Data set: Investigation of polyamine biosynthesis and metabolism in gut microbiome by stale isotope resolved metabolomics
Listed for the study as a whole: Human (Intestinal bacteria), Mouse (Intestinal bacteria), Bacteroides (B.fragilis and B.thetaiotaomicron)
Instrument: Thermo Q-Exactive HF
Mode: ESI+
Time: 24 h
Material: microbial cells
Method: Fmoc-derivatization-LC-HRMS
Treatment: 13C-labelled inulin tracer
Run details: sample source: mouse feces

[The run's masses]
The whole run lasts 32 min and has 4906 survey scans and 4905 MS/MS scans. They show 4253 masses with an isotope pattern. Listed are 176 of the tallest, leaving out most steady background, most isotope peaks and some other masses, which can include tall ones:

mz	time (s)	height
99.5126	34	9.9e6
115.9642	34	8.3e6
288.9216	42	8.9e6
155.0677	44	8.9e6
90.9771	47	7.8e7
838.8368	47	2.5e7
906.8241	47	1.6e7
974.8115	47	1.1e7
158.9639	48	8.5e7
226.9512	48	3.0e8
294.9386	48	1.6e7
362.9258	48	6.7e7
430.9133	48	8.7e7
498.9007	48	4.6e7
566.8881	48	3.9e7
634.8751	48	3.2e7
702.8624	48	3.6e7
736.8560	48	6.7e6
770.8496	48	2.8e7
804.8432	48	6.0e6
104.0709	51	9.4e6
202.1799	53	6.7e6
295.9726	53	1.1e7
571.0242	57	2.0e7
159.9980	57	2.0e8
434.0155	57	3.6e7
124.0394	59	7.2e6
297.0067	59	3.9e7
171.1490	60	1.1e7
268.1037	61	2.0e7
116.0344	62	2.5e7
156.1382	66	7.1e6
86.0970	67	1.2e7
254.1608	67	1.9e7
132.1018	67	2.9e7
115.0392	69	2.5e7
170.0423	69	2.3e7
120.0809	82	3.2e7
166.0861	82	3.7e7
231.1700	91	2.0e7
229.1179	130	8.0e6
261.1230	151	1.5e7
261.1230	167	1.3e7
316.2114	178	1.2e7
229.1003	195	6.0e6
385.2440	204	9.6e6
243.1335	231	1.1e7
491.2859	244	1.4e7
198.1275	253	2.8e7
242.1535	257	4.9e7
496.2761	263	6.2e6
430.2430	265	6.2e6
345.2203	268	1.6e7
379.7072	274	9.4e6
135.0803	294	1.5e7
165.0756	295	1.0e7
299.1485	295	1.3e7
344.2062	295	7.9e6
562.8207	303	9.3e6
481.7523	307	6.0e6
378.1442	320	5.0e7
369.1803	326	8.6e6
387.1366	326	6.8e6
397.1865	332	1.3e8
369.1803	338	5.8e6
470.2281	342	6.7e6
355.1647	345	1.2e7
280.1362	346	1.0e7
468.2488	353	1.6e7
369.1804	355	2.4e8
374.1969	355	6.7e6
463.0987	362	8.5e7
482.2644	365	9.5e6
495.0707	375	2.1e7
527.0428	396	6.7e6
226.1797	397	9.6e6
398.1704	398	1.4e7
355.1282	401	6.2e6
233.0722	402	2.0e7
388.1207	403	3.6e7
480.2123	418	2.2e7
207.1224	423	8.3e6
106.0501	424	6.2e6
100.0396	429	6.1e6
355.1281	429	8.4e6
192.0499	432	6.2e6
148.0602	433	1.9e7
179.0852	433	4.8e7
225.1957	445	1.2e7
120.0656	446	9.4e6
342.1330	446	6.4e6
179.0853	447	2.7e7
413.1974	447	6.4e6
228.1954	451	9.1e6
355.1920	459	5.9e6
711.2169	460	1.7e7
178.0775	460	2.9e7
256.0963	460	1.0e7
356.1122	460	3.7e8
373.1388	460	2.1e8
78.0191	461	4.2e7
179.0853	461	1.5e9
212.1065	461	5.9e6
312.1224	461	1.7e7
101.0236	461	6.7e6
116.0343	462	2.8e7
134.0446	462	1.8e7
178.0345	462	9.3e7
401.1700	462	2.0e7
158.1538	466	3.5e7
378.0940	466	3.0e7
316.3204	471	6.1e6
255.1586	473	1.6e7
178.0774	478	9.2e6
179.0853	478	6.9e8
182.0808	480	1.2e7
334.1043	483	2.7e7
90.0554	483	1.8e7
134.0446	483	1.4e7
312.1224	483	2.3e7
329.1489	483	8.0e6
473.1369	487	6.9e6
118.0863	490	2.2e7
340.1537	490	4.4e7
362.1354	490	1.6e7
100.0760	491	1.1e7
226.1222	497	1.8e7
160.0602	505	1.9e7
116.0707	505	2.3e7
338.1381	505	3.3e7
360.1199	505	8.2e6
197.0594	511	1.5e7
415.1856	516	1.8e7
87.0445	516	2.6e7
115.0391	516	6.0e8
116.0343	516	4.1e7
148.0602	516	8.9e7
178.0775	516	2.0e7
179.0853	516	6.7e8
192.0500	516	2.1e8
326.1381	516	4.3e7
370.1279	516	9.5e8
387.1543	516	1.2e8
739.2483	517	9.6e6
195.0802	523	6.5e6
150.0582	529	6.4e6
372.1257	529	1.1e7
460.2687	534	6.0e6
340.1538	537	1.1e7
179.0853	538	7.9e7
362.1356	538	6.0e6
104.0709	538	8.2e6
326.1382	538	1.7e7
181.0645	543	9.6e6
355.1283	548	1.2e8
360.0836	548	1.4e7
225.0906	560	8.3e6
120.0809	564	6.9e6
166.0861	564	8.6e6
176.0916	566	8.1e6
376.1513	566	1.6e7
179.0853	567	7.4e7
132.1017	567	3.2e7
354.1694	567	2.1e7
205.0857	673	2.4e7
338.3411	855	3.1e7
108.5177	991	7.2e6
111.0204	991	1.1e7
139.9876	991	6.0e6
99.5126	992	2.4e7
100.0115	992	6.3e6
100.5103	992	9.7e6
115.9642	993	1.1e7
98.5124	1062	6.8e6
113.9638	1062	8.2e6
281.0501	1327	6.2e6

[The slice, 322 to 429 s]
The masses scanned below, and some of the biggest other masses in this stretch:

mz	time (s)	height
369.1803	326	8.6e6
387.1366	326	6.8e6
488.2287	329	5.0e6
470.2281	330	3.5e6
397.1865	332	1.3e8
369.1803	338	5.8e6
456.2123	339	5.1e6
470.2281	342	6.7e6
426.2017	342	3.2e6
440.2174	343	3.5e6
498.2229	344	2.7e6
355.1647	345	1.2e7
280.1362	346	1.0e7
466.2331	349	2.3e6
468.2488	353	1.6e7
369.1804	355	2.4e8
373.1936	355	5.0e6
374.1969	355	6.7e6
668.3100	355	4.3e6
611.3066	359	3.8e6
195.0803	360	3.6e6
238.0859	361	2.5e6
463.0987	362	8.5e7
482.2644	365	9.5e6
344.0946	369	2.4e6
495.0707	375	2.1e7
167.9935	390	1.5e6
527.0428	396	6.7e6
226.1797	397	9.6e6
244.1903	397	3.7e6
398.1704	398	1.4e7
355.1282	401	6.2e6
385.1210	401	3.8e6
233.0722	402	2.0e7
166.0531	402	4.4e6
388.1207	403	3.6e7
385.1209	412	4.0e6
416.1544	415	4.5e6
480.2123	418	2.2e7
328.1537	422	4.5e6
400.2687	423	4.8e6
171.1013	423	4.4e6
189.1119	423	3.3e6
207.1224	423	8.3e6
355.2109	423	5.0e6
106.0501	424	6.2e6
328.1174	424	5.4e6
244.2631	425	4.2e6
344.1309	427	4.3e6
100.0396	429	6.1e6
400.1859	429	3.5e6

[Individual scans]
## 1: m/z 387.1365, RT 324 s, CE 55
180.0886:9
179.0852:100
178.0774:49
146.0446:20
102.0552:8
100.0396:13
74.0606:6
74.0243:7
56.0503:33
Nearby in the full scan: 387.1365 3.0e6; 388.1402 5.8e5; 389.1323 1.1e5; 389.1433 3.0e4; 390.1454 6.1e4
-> Small ions: 102.0552 C4H8NO2+, 100.0396 C4H6NO2+, 74.0606 C3H8NO+, 74.0243 C2H4NO2+. No confident formula. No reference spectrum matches.

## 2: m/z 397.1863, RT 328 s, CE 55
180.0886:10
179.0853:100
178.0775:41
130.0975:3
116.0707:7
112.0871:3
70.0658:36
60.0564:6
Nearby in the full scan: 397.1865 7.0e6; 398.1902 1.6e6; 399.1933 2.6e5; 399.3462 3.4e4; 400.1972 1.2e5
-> [M+H]+ of C21H24N4O4; best candidate, uncertain: N=C(N)NCCCC(NC(=O)OCC1c2ccccc2-c2ccccc21)C(=O)O.
Fragment ions: 179.0853 C14H11+; 178.0775 C14H10+•; 116.0707 C5H10NO2+; 70.0658 C4H8N+
Ranked candidates for C21H24N4O4 [M+H]+: N=C(N)NCCCC(NC(=O)OCC1c2ccccc2-c2ccccc21)C(=O)O (0.68); NC(N)=NCCCC(N)C(=O)OC(=O)OCC1c2ccccc2-c2ccccc21 (0.04); NC(=NCCCC(N)C(=O)O)NC(=O)OCC1c2ccccc2-c2ccccc21 (0.03); other (0.25)

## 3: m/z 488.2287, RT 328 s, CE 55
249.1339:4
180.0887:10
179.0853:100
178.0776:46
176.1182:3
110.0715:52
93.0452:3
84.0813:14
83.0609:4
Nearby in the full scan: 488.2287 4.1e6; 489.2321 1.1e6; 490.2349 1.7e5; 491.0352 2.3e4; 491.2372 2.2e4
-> Small ions: 110.0715 C5H8N3+, 84.0813 C5H10N+. Possible markers: 110.0715 (histidine immonium). Ranked ion formulas (unconfirmed): C27H30N5O4+ 0.38. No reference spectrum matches.

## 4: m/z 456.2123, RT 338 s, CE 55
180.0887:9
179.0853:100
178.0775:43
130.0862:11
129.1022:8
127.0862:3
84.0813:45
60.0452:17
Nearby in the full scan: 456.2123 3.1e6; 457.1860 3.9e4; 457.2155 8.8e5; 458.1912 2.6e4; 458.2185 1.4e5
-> The ion is C24H30N3O6+.
Fragment ions: 179.0853 C14H11+; 178.0775 C14H10+•; 130.0862 C6H12NO2+; 129.1022 C6H13N2O+; 84.0813 C5H10N+; 60.0452 C2H6NO+

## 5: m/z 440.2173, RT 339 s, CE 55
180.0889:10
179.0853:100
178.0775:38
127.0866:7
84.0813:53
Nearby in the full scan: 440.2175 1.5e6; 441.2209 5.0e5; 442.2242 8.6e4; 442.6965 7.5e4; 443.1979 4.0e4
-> C24H30N3O5+; most likely C24H29N3O5 as [M+H]+. No structure assigned.
Fragment ions: 179.0853 C14H11+; 178.0775 C14H10+•; 127.0866 C6H11N2O+; 84.0813 C5H10N+

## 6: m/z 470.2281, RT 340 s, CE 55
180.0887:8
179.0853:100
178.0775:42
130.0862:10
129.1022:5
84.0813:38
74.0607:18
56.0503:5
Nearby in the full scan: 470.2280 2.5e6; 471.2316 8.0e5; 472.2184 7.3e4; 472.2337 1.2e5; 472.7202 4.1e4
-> The ion is C25H32N3O6+. Class: Fluorenes.
Fragment ions: 179.0853 C14H11+; 178.0775 C14H10+•; 130.0862 C6H12NO2+; 129.1022 C6H13N2O+; 84.0813 C5H10N+; 74.0607 C3H8NO+; 56.0503 C3H6N+

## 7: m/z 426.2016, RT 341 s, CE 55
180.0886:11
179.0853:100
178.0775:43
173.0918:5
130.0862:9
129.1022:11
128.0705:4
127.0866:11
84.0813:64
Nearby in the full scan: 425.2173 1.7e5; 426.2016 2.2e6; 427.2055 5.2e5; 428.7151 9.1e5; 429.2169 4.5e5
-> Tentative composition C23H28N3O5+.
Fragment ions: 179.0853 C14H11+; 178.0775 C14H10+•; 173.0918 C7H13N2O3+; 130.0862 C6H12NO2+; 129.1022 C6H13N2O+; 127.0866 C6H11N2O+; 84.0813 C5H10N+

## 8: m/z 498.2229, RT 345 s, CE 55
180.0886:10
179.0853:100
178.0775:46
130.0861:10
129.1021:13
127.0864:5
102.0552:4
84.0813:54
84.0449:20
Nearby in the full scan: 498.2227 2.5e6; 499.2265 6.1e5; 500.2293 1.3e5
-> The ion is C26H32N3O7+.
Fragment ions: 179.0853 C14H11+; 178.0775 C14H10+•; 130.0861 C6H12NO2+; 129.1021 C6H13N2O+; 127.0864 C6H11N2O+; 102.0552 C4H8NO2+; 84.0813 C5H10N+; 84.0449 C4H6NO+

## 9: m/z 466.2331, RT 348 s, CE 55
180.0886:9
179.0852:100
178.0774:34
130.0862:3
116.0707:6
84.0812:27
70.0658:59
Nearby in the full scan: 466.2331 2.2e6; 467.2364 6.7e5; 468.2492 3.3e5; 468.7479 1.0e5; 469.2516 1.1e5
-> The ion is C26H32N3O5+. Class: Fluorenes.
Fragment ions: 179.0852 C14H11+; 178.0774 C14H10+•; 116.0707 C5H10NO2+; 84.0812 C5H10N+; 70.0658 C4H8N+

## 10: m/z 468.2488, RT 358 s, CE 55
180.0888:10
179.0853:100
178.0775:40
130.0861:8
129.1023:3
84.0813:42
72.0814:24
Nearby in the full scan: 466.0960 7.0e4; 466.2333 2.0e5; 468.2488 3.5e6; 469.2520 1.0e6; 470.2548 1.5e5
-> The ion is C26H34N3O5+.
Fragment ions: 179.0853 C14H11+; 178.0775 C14H10+•; 130.0861 C6H12NO2+; 84.0813 C5H10N+; 72.0814 C4H10N+

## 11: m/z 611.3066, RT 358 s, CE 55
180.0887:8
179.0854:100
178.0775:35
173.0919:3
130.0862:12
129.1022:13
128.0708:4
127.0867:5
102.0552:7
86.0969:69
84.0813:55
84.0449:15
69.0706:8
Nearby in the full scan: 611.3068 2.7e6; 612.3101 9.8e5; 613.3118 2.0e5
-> The ion is C32H43N4O8+. Class: Polypeptides.
Fragment ions: 179.0854 C14H11+; 178.0775 C14H10+•; 130.0862 C6H12NO2+; 129.1022 C6H13N2O+; 127.0867 C6H11N2O+; 102.0552 C4H8NO2+; 86.0969 C5H12N+; 84.0813 C5H10N+; 84.0449 C4H6NO+; 69.0706 C5H9+

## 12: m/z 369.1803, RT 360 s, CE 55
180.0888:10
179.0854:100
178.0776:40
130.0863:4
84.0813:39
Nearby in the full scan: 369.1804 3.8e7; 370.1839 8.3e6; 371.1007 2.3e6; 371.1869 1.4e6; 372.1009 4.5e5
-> C21H25N2O4+; most likely C21H24N2O4 as [M+H]+. No structure assigned. Class: Fluorenes.
Fragment ions: 179.0854 C14H11+; 178.0776 C14H10+•; 84.0813 C5H10N+

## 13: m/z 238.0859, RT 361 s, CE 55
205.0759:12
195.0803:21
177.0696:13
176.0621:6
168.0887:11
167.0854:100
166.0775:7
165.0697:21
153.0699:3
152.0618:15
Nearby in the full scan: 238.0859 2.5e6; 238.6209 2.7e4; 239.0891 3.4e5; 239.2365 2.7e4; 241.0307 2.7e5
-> The ion is C15H12NO2+.
Fragment ions: 195.0803 C14H11O+; 177.0696 C14H9+; 167.0854 C13H11+; 165.0697 C13H9+; 152.0618 C12H8+•

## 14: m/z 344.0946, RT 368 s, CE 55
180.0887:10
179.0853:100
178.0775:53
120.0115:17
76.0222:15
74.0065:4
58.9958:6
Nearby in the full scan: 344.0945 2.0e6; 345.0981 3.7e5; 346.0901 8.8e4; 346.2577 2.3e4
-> C18H18NO4S+; most likely C18H17NO4S as [M+H]+. No structure assigned. Class: Fluorenes.
Fragment ions: 179.0853 C14H11+; 178.0775 C14H10+•; 120.0115 C3H6NO2S+; 76.0222 C2H6NS+; 58.9958 C2H3S+
Ranked candidates for C18H17NO4S [M+H]+: Fmoc-cysteine, O=C(NC(CS)C(=O)O)OCC1c2ccccc2-c2ccccc21 (0.40); NC(CSC(=O)OCC1c2ccccc2-c2ccccc21)C(=O)O (0.26); other (0.34)

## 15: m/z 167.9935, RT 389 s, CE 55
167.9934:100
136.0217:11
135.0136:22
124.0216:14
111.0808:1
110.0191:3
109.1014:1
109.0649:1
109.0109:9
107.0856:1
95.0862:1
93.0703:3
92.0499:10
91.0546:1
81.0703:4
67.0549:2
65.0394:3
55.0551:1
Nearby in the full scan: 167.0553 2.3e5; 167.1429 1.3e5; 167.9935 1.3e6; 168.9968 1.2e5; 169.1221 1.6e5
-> Neutral formula C7H5NS2 ([M+H]+); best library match 2-Mercaptobenzothiazole, SMILES S=c1[nH]c2ccccc2s1. A positional isomer or stereoisomer could give the same spectrum. Class: Organoheterocyclic compounds > Benzothiazoles.
Fragment ions: 167.9934 C7H6NS2+ (precursor); 136.0217 C7H6NS+; 135.0136 C7H5NS+•; 124.0216 C6H6NS+; 110.0191 C6H6S+•; 109.0109 C6H5S+; 92.0499 C6H6N+; 65.0394 C5H5+

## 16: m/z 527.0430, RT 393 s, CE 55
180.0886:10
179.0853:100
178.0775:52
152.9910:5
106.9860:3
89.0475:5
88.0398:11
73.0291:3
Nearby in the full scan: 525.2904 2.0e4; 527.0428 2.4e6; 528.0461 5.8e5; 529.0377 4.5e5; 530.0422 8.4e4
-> Small ions: 88.0398 C3H6NO2+. No confident formula. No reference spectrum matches.

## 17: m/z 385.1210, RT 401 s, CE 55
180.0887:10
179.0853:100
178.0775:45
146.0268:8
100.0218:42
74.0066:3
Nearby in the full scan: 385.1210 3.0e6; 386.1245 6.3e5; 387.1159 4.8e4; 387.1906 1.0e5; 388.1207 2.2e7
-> C20H21N2O4S+; most likely C20H20N2O4S as [M+H]+. No structure assigned.

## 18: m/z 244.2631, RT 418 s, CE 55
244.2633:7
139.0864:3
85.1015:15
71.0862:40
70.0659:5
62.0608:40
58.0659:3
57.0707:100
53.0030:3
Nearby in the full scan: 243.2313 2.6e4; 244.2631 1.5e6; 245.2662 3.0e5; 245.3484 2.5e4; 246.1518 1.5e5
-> C15H34NO+; most likely C15H33NO as [M+H]+. No structure assigned.
Fragment ions: 244.2633 C15H34NO+ (precursor); 85.1015 C6H13+; 71.0862 C5H11+; 70.0659 C4H8N+; 62.0608 C2H8NO+; 57.0707 C4H9+
Ranked candidates for C15H33NO [M+H]+: 2-(tridecan-2-ylamino)ethanol, CCCCCCCCCCCC(C)NCCO (0.16); other (0.84)

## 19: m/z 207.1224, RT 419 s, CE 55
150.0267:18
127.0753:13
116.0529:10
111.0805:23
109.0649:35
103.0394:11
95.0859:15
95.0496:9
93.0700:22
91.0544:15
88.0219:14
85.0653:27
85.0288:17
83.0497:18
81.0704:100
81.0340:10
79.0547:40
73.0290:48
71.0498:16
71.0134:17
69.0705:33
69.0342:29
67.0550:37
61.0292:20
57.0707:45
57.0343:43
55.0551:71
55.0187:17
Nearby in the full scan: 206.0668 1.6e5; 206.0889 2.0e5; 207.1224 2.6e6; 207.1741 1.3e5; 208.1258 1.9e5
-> C9H19O5+; most likely C9H18O5 as [M+H]+. No structure assigned.
Fragment ions: 127.0753 C7H11O2+; 111.0805 C7H11O+; 109.0649 C7H9O+; 103.0394 C4H7O3+; 95.0859 C7H11+; 95.0496 C6H7O+; 93.0700 C7H9+; 91.0544 C7H7+; 85.0653 C5H9O+; 85.0288 C4H5O2+; 83.0497 C5H7O+; 81.0704 C6H9+; 81.0340 C5H5O+; 79.0547 C6H7+; 73.0290 C3H5O2+; 71.0498 C4H7O+; 71.0134 C3H3O2+; 69.0705 C5H9+; 69.0342 C4H5O+; 67.0550 C5H7+; 61.0292 C2H5O2+; 57.0707 C4H9+; 57.0343 C3H5O+; 55.0551 C4H7+; 55.0187 C3H3O+
Ranked candidates for C9H18O5 [M+H]+: 2-(hydroxymethyl)-6-propan-2-yloxane-3,4,5-triol, CC(C)C1OC(CO)C(O)C(O)C1O (0.11); 2-(1,2-dihydroxyethyl)-5-propan-2-yloxolane-3,4-diol, CC(C)C1OC(C(O)CO)C(O)C1O (0.04); other (0.85)

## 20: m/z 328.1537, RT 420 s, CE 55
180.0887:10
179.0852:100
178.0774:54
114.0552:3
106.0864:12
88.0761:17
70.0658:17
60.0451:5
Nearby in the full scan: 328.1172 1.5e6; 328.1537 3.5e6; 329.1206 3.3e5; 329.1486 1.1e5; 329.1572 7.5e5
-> C19H22NO4+; most likely C19H21NO4 as [M+H]+. No structure assigned. Class: Fluorenes.
Fragment ions: 179.0852 C14H11+; 178.0774 C14H10+•; 106.0864 C4H12NO2+; 88.0761 C4H10NO+; 70.0658 C4H8N+; 60.0451 C2H6NO+
Ranked candidates for C19H21NO4 [M+H]+: CC(O)C(CO)NC(=O)OCC1c2ccccc2-c2ccccc21 (0.45); 9H-fluoren-9-ylmethyl N,N-bis(2-hydroxyethyl)carbamate, O=C(OCC1c2ccccc2-c2ccccc21)N(CCO)CCO (0.21); other (0.34)

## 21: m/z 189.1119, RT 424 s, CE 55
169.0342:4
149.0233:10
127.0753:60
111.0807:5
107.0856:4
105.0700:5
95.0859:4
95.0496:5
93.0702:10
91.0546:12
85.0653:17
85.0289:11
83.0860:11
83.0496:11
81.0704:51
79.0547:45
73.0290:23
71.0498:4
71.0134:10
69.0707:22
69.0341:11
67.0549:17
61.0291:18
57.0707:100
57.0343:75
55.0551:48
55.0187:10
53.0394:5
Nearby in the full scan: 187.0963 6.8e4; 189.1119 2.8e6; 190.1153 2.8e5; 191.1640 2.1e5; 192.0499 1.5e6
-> Comes out with scan 19, and the two masses fit one molecule, C9H18O5, as [M+H]+ there and [M+H-H2O]+ here. So this ion is probably C9H17O4+.
Fragment ions: 127.0753 C7H11O2+; 111.0807 C7H11O+; 105.0700 C8H9+; 95.0496 C6H7O+; 93.0702 C7H9+; 91.0546 C7H7+; 85.0653 C5H9O+; 85.0289 C4H5O2+; 83.0860 C6H11+; 83.0496 C5H7O+; 81.0704 C6H9+; 79.0547 C6H7+; 73.0290 C3H5O2+; 71.0498 C4H7O+; 71.0134 C3H3O2+; 69.0707 C5H9+; 69.0341 C4H5O+; 67.0549 C5H7+; 61.0291 C2H5O2+; 57.0707 C4H9+; 57.0343 C3H5O+; 55.0551 C4H7+; 55.0187 C3H3O+; 53.0394 C4H5+

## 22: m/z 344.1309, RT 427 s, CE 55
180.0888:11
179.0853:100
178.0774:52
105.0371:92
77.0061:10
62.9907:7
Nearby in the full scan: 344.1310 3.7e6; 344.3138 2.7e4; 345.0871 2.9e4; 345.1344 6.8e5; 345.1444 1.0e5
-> The ion is C19H22NO3S+. Class: Fluorenes.
Fragment ions: 179.0853 C14H11+; 178.0774 C14H10+•; 105.0371 C4H9OS+; 77.0061 C2H5OS+; 62.9907 CH3OS+

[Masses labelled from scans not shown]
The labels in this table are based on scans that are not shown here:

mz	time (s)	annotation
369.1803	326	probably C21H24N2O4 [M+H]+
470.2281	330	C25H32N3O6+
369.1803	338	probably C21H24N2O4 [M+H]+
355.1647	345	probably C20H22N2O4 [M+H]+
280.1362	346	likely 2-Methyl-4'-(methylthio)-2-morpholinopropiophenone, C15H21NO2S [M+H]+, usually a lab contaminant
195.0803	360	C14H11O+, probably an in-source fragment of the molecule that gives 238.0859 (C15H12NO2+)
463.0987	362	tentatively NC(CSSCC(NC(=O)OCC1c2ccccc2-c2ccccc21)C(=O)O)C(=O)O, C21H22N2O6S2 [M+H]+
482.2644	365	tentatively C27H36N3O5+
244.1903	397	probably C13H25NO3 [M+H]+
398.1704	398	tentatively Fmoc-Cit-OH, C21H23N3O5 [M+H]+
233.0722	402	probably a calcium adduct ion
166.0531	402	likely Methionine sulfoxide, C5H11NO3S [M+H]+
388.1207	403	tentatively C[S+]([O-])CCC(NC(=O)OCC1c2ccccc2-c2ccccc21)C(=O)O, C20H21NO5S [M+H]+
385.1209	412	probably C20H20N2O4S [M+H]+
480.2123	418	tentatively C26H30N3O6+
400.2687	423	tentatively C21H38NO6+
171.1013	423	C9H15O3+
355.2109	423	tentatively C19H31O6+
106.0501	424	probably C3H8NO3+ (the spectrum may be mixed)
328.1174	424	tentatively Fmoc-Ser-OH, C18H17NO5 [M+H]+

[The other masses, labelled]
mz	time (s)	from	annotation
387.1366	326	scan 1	not assigned
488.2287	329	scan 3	not assigned
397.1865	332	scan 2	tentatively N=C(N)NCCCC(NC(=O)OCC1c2ccccc2-c2ccccc21)C(=O)O, C21H24N4O4 [M+H]+
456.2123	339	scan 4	C24H30N3O6+
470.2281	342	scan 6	C25H32N3O6+
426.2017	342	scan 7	tentatively C23H28N3O5+
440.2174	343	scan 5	probably C24H29N3O5 [M+H]+
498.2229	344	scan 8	C26H32N3O7+
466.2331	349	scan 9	C26H32N3O5+
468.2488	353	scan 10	C26H34N3O5+
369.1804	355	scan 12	probably C21H24N2O4 [M+H]+
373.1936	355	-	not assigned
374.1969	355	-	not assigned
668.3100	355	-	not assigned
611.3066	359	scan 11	C32H43N4O8+
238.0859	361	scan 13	C15H12NO2+
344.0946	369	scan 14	probably C18H17NO4S [M+H]+
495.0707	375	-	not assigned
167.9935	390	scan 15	putatively 2-Mercaptobenzothiazole, C7H5NS2 [M+H]+, usually a lab contaminant
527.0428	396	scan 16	not assigned
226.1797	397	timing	probably [M+H-H2O]+ of the molecule that gives 244.1903 (C13H25NO3)
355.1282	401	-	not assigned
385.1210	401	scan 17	probably C20H20N2O4S [M+H]+
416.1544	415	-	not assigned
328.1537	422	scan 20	probably C19H21NO4 [M+H]+
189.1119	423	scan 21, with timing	probably [M+H-H2O]+ of the molecule that gives 207.1224 (C9H18O5)
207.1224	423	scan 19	probably C9H18O5 [M+H]+
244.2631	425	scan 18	probably C15H33NO [M+H]+
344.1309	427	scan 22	C19H22NO3S+
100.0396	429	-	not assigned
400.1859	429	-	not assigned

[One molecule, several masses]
- At 397 s, 2 masses probably come from one molecule, C13H25NO3: 244.1903 [M+H]+ and 226.1797 [M+H-H2O]+.
- At 423 s, 2 masses probably come from one molecule, C9H18O5: 207.1224 [M+H]+ and 189.1119 [M+H-H2O]+.